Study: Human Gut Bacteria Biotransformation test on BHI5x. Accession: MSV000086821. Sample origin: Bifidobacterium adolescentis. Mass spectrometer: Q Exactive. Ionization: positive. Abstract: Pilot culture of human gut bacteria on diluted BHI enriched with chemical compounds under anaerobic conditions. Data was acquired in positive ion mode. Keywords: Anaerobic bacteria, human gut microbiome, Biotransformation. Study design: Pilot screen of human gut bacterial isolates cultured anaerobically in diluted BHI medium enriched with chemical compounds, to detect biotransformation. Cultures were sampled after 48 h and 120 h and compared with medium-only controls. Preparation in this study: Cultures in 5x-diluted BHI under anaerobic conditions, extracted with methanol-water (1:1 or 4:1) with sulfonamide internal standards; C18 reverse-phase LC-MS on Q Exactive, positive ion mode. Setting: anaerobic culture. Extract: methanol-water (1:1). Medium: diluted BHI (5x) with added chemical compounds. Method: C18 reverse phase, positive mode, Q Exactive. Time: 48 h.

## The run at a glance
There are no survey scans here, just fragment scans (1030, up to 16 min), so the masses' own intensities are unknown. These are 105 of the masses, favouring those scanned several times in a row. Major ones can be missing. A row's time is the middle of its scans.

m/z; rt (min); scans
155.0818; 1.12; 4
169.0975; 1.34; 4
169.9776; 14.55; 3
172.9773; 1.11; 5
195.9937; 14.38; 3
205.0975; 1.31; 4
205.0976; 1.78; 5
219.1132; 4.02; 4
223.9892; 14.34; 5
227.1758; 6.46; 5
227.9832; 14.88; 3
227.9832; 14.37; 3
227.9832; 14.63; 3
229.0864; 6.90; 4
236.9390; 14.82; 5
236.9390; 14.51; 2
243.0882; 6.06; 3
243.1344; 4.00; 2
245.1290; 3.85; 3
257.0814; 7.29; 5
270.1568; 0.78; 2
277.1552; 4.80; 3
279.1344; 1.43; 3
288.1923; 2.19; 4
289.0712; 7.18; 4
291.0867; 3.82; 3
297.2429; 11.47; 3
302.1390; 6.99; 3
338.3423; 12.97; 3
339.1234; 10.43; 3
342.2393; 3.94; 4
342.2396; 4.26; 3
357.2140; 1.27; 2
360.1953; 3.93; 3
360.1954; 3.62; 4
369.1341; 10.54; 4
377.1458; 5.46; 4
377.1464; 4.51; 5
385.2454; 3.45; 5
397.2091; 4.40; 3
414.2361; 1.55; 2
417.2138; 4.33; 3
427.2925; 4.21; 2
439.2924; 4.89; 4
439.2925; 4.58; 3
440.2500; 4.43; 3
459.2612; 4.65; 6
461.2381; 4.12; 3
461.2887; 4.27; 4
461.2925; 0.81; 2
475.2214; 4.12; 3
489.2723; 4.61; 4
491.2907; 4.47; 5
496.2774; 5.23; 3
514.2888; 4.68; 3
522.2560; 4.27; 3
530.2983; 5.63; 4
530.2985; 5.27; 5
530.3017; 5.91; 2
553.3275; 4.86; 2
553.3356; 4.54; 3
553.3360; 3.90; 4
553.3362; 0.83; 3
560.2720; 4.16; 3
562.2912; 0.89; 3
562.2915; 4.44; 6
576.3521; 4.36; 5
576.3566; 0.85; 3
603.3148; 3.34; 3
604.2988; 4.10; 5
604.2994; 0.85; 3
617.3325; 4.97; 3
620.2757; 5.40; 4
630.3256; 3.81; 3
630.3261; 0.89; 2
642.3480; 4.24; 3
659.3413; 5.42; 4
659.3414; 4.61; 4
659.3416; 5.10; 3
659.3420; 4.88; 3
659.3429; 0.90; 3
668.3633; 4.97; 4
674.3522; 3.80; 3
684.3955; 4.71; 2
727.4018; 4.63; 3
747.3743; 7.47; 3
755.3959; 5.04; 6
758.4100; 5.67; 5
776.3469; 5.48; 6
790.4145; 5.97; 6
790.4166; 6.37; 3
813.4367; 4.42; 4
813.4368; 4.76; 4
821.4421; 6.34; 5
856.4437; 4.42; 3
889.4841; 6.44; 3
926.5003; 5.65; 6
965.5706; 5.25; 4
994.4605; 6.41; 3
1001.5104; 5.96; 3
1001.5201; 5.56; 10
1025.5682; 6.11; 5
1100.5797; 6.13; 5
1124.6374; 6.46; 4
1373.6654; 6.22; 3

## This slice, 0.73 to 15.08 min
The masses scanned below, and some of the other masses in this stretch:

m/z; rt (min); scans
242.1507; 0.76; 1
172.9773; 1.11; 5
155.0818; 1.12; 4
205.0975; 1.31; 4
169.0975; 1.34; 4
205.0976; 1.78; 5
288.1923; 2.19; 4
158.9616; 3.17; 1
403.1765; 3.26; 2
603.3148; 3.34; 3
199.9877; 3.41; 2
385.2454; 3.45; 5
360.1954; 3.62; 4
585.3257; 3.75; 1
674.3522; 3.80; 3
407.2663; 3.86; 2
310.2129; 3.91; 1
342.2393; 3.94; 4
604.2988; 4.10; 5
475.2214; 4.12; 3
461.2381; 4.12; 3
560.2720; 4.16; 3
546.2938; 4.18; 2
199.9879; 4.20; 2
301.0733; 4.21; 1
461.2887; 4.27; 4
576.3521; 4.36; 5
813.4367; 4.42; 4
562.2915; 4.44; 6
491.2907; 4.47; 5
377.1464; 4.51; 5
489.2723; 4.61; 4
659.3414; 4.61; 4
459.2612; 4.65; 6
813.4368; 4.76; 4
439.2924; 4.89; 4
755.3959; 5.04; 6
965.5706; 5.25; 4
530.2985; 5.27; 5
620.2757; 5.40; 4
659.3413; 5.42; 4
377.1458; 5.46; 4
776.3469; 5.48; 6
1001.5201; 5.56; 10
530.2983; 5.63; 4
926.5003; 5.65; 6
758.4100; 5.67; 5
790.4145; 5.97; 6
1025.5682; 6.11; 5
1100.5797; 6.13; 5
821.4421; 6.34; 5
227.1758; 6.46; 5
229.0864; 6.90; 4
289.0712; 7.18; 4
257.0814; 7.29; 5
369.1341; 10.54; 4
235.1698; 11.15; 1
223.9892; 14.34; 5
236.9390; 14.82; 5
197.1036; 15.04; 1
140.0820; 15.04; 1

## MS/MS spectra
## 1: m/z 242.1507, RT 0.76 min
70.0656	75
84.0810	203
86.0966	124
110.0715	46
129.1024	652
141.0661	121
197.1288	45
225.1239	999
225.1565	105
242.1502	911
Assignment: Ion C11H20N3O3+, likely [M+H]+ of C11H19N3O3; structure open.
Possible structures for C11H19N3O3 [M+H]+ (probability):
NCCCCC1NC(=O)C2CC(O)CN2C1=O (in silico) 0.19
not listed 0.81
Assigned peaks:
70.0656 C4H8N+
84.0810 C5H10N+
86.0966 C5H12N+
110.0715 C5H8N3+
129.1024 C6H13N2O+
141.0661 C6H9N2O2+
197.1288 C10H17N2O2+ (CH3NO lost)
225.1239 C11H17N2O3+ (NH3 lost)
242.1502 precursor

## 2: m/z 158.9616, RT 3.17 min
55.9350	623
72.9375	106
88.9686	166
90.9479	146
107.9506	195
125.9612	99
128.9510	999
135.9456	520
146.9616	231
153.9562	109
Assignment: Likely salt cluster ion.

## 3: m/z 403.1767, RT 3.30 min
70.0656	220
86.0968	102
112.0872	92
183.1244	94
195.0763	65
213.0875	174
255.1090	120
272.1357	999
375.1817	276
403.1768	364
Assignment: Best ion formula, uncertain: C15H27N6O5S+.
Possible structures for C15H28N6O6S [M+H-H2O]+ (probability):
Arg-Asp-Met, CSCCC(NC(=O)C(CC(=O)O)NC(=O)C(N)CCCN=C(N)N)C(=O)O 0.47
not listed 0.53
Assigned peaks:
70.0656 C4H8N+
86.0968 C5H12N+
112.0872 C5H10N3+
183.1244 C8H15N4O+
195.0763 C9H11N2O3+
213.0875 C9H13N2O4+
255.1090 C10H15N4O4+
272.1357 C10H18N5O4+
375.1817 C14H27N6O4S+ (CO lost)
403.1768 precursor

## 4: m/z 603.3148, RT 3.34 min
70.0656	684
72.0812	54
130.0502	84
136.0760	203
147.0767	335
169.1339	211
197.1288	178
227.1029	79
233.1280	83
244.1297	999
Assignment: [M+H]+ of C29H42N6O8; probably CC(C)C(N)C(=O)N1CCCC1C(=O)NC(Cc1ccc(O)cc1)C(=O)N1CCCC1C(=O)NC(CCC(N)=O)C(=O)O or a near isomer.
Assigned peaks:
70.0656 C4H8N+
72.0812 C4H10N+
130.0502 C5H8NO3+
136.0760 C8H10NO+
147.0767 C5H11N2O3+
169.1339 C9H17N2O+
197.1288 C10H17N2O2+
227.1029 C10H15N2O4+
244.1297 C10H18N3O4+

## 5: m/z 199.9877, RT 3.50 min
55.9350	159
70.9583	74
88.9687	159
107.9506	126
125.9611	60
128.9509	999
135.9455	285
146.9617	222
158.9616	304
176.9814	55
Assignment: Likely inorganic or metal-containing ion.

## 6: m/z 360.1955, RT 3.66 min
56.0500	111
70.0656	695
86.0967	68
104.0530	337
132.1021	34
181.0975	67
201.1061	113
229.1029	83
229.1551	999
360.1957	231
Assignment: Ion C16H30N3O4S+, likely [M+H]+ of C16H29N3O4S; structure open.
Possible structures for C16H29N3O4S [M+H]+ (probability):
Met-Pro-Leu, CSCCC(N)C(=O)N1CCCC1C(=O)NC(CC(C)C)C(=O)O 0.20
Met-Pro-Ile, CCC(C)C(NC(=O)C1CCCN1C(=O)C(N)CCSC)C(=O)O 0.17
not listed 0.63
Assigned peaks:
56.0500 C3H6N+
70.0656 C4H8N+
86.0967 C5H12N+
104.0530 C4H10NS+
181.0975 C9H13N2O2+
201.1061 C9H17N2OS+
229.1551 C11H21N2O3+
360.1957 precursor

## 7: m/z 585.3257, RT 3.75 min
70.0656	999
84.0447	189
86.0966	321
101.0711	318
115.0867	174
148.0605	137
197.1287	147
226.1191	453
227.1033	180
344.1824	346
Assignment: Tentatively CC(C)CC(NC(=O)C(CCC(N)=O)NC(=O)C1CCCN1C(=O)C(N)C(C)C)C(=O)NC(CCC(=O)O)C(=O)O or a related isomer (C26H44N6O9, [M+H]+).
Possible structures for C26H44N6O9 [M+H]+ (probability):
CC(C)CC(NC(=O)C(CCC(N)=O)NC(=O)C1CCCN1C(=O)C(N)C(C)C)C(=O)NC(CCC(=O)O)C(=O)O 0.13
not listed 0.87
Assigned peaks:
70.0656 C4H8N+
84.0447 C4H6NO+
86.0966 C5H12N+
101.0711 C4H9N2O+
115.0867 C5H11N2O+
148.0605 C5H10NO4+
197.1287 C10H17N2O2+
226.1191 C10H16N3O3+
227.1033 C10H15N2O4+
344.1824 C15H26N3O6+

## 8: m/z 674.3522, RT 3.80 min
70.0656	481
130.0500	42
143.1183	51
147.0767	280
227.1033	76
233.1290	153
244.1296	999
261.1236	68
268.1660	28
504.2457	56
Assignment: Tentatively CC(N)C(=O)NC(C(=O)N1CCCC1C(=O)NC(Cc1ccc(O)cc1)C(=O)N1CCCC1C(=O)NC(CCC(N)=O)C(=O)O)C(C)C or a related isomer (C32H47N7O9, [M+H]+).
Possible structures for C32H47N7O9 [M+H]+ (probability):
CC(N)C(=O)NC(C(=O)N1CCCC1C(=O)NC(Cc1ccc(O)cc1)C(=O)N1CCCC1C(=O)NC(CCC(N)=O)C(=O)O)C(C)C 0.47
not listed 0.53
Assigned peaks:
70.0656 C4H8N+
130.0500 C5H8NO3+
143.1183 C7H15N2O+
147.0767 C5H11N2O3+
227.1033 C10H15N2O4+
233.1290 C13H17N2O2+
244.1296 C10H18N3O4+
261.1236 C14H17N2O3+
504.2457 C24H34N5O7+

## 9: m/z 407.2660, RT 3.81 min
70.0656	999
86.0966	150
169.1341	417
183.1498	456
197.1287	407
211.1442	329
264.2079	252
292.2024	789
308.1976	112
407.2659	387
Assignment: The ion is C21H35N4O4+.
Assigned peaks:
70.0656 C4H8N+
86.0966 C5H12N+
169.1341 C9H17N2O+
183.1498 C10H19N2O+
197.1287 C10H17N2O2+
211.1442 C11H19N2O2+
264.2079 C15H26N3O+
292.2024 C16H26N3O2+
308.1976 C16H26N3O3+ (C5H9NO lost)
407.2659 precursor

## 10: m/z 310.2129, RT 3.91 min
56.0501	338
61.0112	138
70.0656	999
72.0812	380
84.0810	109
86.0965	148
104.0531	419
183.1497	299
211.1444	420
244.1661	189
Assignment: The ion is C16H28N3O3+. Possibly formed in the source.
Assigned peaks:
56.0501 C3H6N+
70.0656 C4H8N+
72.0812 C4H10N+
84.0810 C5H10N+
86.0965 C5H12N+
183.1497 C10H19N2O+
211.1444 C11H19N2O2+ (C5H9NO lost)
244.1661 C11H22N3O3+ (C5H6 lost)

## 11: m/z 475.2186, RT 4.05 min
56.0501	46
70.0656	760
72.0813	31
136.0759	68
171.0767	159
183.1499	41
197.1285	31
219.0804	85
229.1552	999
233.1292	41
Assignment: Low-mass fragments fit 171.0767 C7H11N2O3+, 136.0759 C8H10NO+, 70.0656 C4H8N+. No confident formula. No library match.

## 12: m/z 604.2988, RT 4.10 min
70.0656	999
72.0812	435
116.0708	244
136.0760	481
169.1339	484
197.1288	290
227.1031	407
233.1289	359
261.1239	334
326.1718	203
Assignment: Tentatively beta-casochemotide-1, CC(C)C(NC(=O)C1CCCN1C(=O)C(N)Cc1ccc(O)cc1)C(=O)NC(CCC(=O)O)C(=O)N1CCCC1C(=O)O or a related isomer (C29H41N5O9, [M+H]+).
Assigned peaks:
70.0656 C4H8N+
72.0812 C4H10N+
116.0708 C5H10NO2+
136.0760 C8H10NO+
169.1339 C9H17N2O+
197.1288 C10H17N2O2+
227.1031 C10H15N2O4+
233.1289 C13H17N2O2+
261.1239 C14H17N2O3+
326.1718 C15H24N3O5+

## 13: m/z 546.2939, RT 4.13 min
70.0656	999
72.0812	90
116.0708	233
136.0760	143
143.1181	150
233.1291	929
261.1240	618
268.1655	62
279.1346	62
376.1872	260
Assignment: Tentatively CC(N)C(=O)NC(C(=O)N1CCCC1C(=O)NC(Cc1ccc(O)cc1)C(=O)N1CCCC1C(=O)O)C(C)C or a related isomer (C27H39N5O7, [M+H]+). Likely class: Polypeptides.
Assigned peaks:
70.0656 C4H8N+
72.0812 C4H10N+
116.0708 C5H10NO2+
136.0760 C8H10NO+
143.1181 C7H15N2O+
233.1291 C13H17N2O2+
261.1240 C14H17N2O3+
268.1655 C13H22N3O3+
279.1346 C14H19N2O4+
376.1872 C19H26N3O5+

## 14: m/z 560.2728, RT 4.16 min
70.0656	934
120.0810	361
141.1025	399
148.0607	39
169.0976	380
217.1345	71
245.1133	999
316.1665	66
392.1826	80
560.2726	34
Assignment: [M+H]+ of C27H37N5O8; probably CC(N)C(=O)N1CCCC1C(=O)NC(Cc1ccccc1)C(=O)N1CCCC1C(=O)NC(CCC(=O)O)C(=O)O or a near isomer.
Assigned peaks:
70.0656 C4H8N+
120.0810 C8H10N+
141.1025 C7H13N2O+
169.0976 C8H13N2O2+
217.1345 C13H17N2O+
245.1133 C10H17N2O5+
316.1665 C17H22N3O3+
392.1826 C19H26N3O6+
560.2726 precursor

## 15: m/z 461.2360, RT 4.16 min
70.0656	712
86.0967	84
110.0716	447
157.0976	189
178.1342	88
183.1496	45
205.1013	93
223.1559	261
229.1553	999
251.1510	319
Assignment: Low-mass fragments fit 157.0976 C7H13N2O2+, 110.0716 C5H8N3+, 86.0967 C5H12N+, 70.0656 C4H8N+. Tentative formulas, best first: C18H33N6O8+, score 0.25. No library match.

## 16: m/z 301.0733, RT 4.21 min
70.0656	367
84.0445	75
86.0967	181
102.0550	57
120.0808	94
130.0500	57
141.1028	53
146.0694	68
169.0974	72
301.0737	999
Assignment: Likely Sulfisomidine, Cc1cc(NS(=O)(=O)c2ccc(N)cc2)nc(C)n1 (C12H14N4O2S, [M+Na]+).
Possible structures for C12H14N4O2S [M+Na]+ (probability):
Sulfisomidine, Cc1cc(NS(=O)(=O)c2ccc(N)cc2)nc(C)n1 0.82
not listed 0.18
Assigned peaks:
70.0656 C4H8N+
84.0445 C4H6NO+
102.0550 C4H8NO2+
120.0808 C8H10N+
130.0500 C6H7N2Na+•
146.0694 C6H9N3Na+
169.0974 C8H13N2O2+
301.0737 precursor

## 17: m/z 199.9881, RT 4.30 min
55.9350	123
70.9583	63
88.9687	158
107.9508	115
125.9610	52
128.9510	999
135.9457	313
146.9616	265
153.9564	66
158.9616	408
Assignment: Likely inorganic or metal-containing ion.

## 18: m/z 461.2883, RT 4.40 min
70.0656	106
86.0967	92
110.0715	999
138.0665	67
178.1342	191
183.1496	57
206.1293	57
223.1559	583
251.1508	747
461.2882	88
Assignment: Low-mass fragments fit 138.0665 C6H8N3O+, 110.0715 C5H8N3+, 86.0967 C5H12N+, 70.0656 C4H8N+. Tentative formulas, best first: C23H37N6O4+, score 0.32. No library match.

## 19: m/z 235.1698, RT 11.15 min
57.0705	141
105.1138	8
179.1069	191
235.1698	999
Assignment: Ion C15H23O2+, likely [M+H]+ of C15H22O2; structure open.
Possible structures for C15H22O2 [M+H]+ (probability):
3,5-Ditert-butyl-4-hydroxybenzaldehyde, CC(C)(C)c1cc(C=O)cc(C(C)(C)C)c1O 0.44
1-(4-butoxyphenyl)pentan-1-one, CCCCOc1ccc(C(=O)CCCC)cc1 0.12
3,5-Di-tert-butylsalicylaldehyde, CC(C)(C)c1cc(C=O)c(O)c(C(C)(C)C)c1 0.12
not listed 0.32
Assigned peaks:
57.0705 C4H9+
179.1069 C11H15O2+ (C4H8 lost)
235.1698 precursor

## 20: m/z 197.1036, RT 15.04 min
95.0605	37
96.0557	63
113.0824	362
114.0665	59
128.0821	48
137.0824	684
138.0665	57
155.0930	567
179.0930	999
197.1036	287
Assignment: Ion C8H13N4O2+, likely [M+H]+ of C8H12N4O2; structure open.
Assigned peaks:
96.0557 C4H6N3+
113.0824 C4H9N4+ (C4H4O2 lost)
114.0665 C4H8N3O+ (C4H5NO lost)
128.0821 C5H10N3O+ (C3H3NO lost)
137.0824 C6H9N4+ (C2H4O2 lost)
138.0665 C6H8N3O+ (C2H5NO lost)
155.0930 C6H11N4O+ (C2H2O lost)
179.0930 C8H11N4O+ (H2O lost)
197.1036 precursor

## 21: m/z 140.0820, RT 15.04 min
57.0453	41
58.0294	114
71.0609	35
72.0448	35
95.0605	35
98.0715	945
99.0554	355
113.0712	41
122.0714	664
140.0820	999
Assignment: The ion is C6H10N3O+.
Assigned peaks:
57.0453 C2H5N2+ (C4H5NO lost)
58.0294 C2H4NO+ (C4H6N2 lost)
98.0715 C4H8N3+ (C2H2O lost)
99.0554 C4H7N2O+ (C2H3N lost)
113.0712 C5H9N2O+ (HCN lost)
122.0714 C6H8N3+ (H2O lost)
140.0820 precursor

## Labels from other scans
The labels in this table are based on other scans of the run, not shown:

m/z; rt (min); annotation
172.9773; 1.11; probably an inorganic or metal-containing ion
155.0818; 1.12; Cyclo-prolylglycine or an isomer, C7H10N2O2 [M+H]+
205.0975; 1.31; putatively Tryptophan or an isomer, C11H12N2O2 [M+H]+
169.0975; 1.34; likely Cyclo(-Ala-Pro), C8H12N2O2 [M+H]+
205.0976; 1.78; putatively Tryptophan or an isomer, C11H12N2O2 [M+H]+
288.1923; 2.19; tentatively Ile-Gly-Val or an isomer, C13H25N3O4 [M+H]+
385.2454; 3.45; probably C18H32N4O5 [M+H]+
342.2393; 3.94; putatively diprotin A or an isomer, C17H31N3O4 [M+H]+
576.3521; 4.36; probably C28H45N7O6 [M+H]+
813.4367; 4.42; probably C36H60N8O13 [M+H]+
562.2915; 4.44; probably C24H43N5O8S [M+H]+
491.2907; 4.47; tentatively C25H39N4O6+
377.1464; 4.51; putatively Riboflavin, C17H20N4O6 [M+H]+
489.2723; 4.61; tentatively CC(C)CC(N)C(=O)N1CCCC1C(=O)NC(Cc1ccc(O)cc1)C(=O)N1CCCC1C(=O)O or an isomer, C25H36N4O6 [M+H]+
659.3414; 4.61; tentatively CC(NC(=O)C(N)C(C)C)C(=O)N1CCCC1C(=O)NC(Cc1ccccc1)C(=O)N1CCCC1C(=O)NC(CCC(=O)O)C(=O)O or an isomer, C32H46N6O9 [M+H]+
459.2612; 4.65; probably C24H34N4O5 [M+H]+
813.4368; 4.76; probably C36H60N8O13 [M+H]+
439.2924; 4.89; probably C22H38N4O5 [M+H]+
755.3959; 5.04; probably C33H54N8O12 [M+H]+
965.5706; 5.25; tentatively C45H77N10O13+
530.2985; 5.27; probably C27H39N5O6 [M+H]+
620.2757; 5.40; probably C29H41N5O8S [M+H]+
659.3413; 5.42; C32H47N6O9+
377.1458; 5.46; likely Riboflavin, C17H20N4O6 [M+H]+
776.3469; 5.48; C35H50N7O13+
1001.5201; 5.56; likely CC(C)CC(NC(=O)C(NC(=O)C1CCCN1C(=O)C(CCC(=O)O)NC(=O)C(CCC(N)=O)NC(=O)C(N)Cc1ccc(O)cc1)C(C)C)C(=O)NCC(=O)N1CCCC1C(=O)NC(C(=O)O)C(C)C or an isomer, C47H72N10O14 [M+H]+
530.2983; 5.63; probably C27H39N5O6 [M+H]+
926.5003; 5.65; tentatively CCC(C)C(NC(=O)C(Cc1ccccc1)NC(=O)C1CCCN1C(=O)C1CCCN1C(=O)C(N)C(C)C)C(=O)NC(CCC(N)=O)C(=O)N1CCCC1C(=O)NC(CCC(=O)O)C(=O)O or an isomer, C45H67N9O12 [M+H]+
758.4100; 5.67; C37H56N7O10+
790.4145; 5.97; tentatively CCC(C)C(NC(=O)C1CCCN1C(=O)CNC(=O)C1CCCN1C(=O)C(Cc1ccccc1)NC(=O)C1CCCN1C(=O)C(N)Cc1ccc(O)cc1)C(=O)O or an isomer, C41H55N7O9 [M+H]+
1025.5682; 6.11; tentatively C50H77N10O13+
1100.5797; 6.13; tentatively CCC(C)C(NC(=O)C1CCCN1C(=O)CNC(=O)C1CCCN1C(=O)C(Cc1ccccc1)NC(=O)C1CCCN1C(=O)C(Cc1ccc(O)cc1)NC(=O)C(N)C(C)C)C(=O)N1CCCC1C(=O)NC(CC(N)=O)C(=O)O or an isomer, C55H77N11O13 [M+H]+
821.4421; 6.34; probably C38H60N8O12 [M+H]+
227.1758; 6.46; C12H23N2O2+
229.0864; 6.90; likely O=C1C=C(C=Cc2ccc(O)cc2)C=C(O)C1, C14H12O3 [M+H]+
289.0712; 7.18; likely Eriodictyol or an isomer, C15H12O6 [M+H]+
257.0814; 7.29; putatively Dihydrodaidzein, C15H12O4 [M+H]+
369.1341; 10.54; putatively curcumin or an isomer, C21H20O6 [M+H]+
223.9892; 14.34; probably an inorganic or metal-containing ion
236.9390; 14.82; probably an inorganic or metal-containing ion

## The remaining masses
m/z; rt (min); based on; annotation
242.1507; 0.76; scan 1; probably C11H19N3O3 [M+H]+
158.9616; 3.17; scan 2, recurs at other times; probably a salt cluster ion (perhaps background, or a peak's tail)
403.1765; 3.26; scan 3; tentatively C15H27N6O5S+
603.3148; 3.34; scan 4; likely CC(C)C(N)C(=O)N1CCCC1C(=O)NC(Cc1ccc(O)cc1)C(=O)N1CCCC1C(=O)NC(CCC(N)=O)C(=O)O or an isomer, C29H42N6O8 [M+H]+
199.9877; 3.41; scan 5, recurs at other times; probably an inorganic or metal-containing ion (perhaps background, or a peak's tail)
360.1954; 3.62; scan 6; probably C16H29N3O4S [M+H]+
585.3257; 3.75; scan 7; tentatively CC(C)CC(NC(=O)C(CCC(N)=O)NC(=O)C1CCCN1C(=O)C(N)C(C)C)C(=O)NC(CCC(=O)O)C(=O)O or an isomer, C26H44N6O9 [M+H]+
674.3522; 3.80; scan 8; tentatively CC(N)C(=O)NC(C(=O)N1CCCC1C(=O)NC(Cc1ccc(O)cc1)C(=O)N1CCCC1C(=O)NC(CCC(N)=O)C(=O)O)C(C)C or an isomer, C32H47N7O9 [M+H]+
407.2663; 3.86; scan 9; C21H35N4O4+
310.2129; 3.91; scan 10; probably C16H28N3O3+
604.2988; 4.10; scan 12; tentatively beta-casochemotide-1 or an isomer, C29H41N5O9 [M+H]+
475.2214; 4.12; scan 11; unknown
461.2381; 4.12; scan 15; unknown
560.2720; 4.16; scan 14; likely CC(N)C(=O)N1CCCC1C(=O)NC(Cc1ccccc1)C(=O)N1CCCC1C(=O)NC(CCC(=O)O)C(=O)O or an isomer, C27H37N5O8 [M+H]+
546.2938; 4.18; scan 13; tentatively CC(N)C(=O)NC(C(=O)N1CCCC1C(=O)NC(Cc1ccc(O)cc1)C(=O)N1CCCC1C(=O)O)C(C)C or an isomer, C27H39N5O7 [M+H]+
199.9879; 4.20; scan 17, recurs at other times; probably an inorganic or metal-containing ion (perhaps background, or a peak's tail)
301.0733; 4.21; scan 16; likely Sulfisomidine, C12H14N4O2S [M+Na]+, often an added standard
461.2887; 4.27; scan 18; unknown
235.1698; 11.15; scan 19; probably C15H22O2 [M+H]+
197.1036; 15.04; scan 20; probably C8H12N4O2 [M+H]+
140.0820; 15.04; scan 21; C6H10N3O+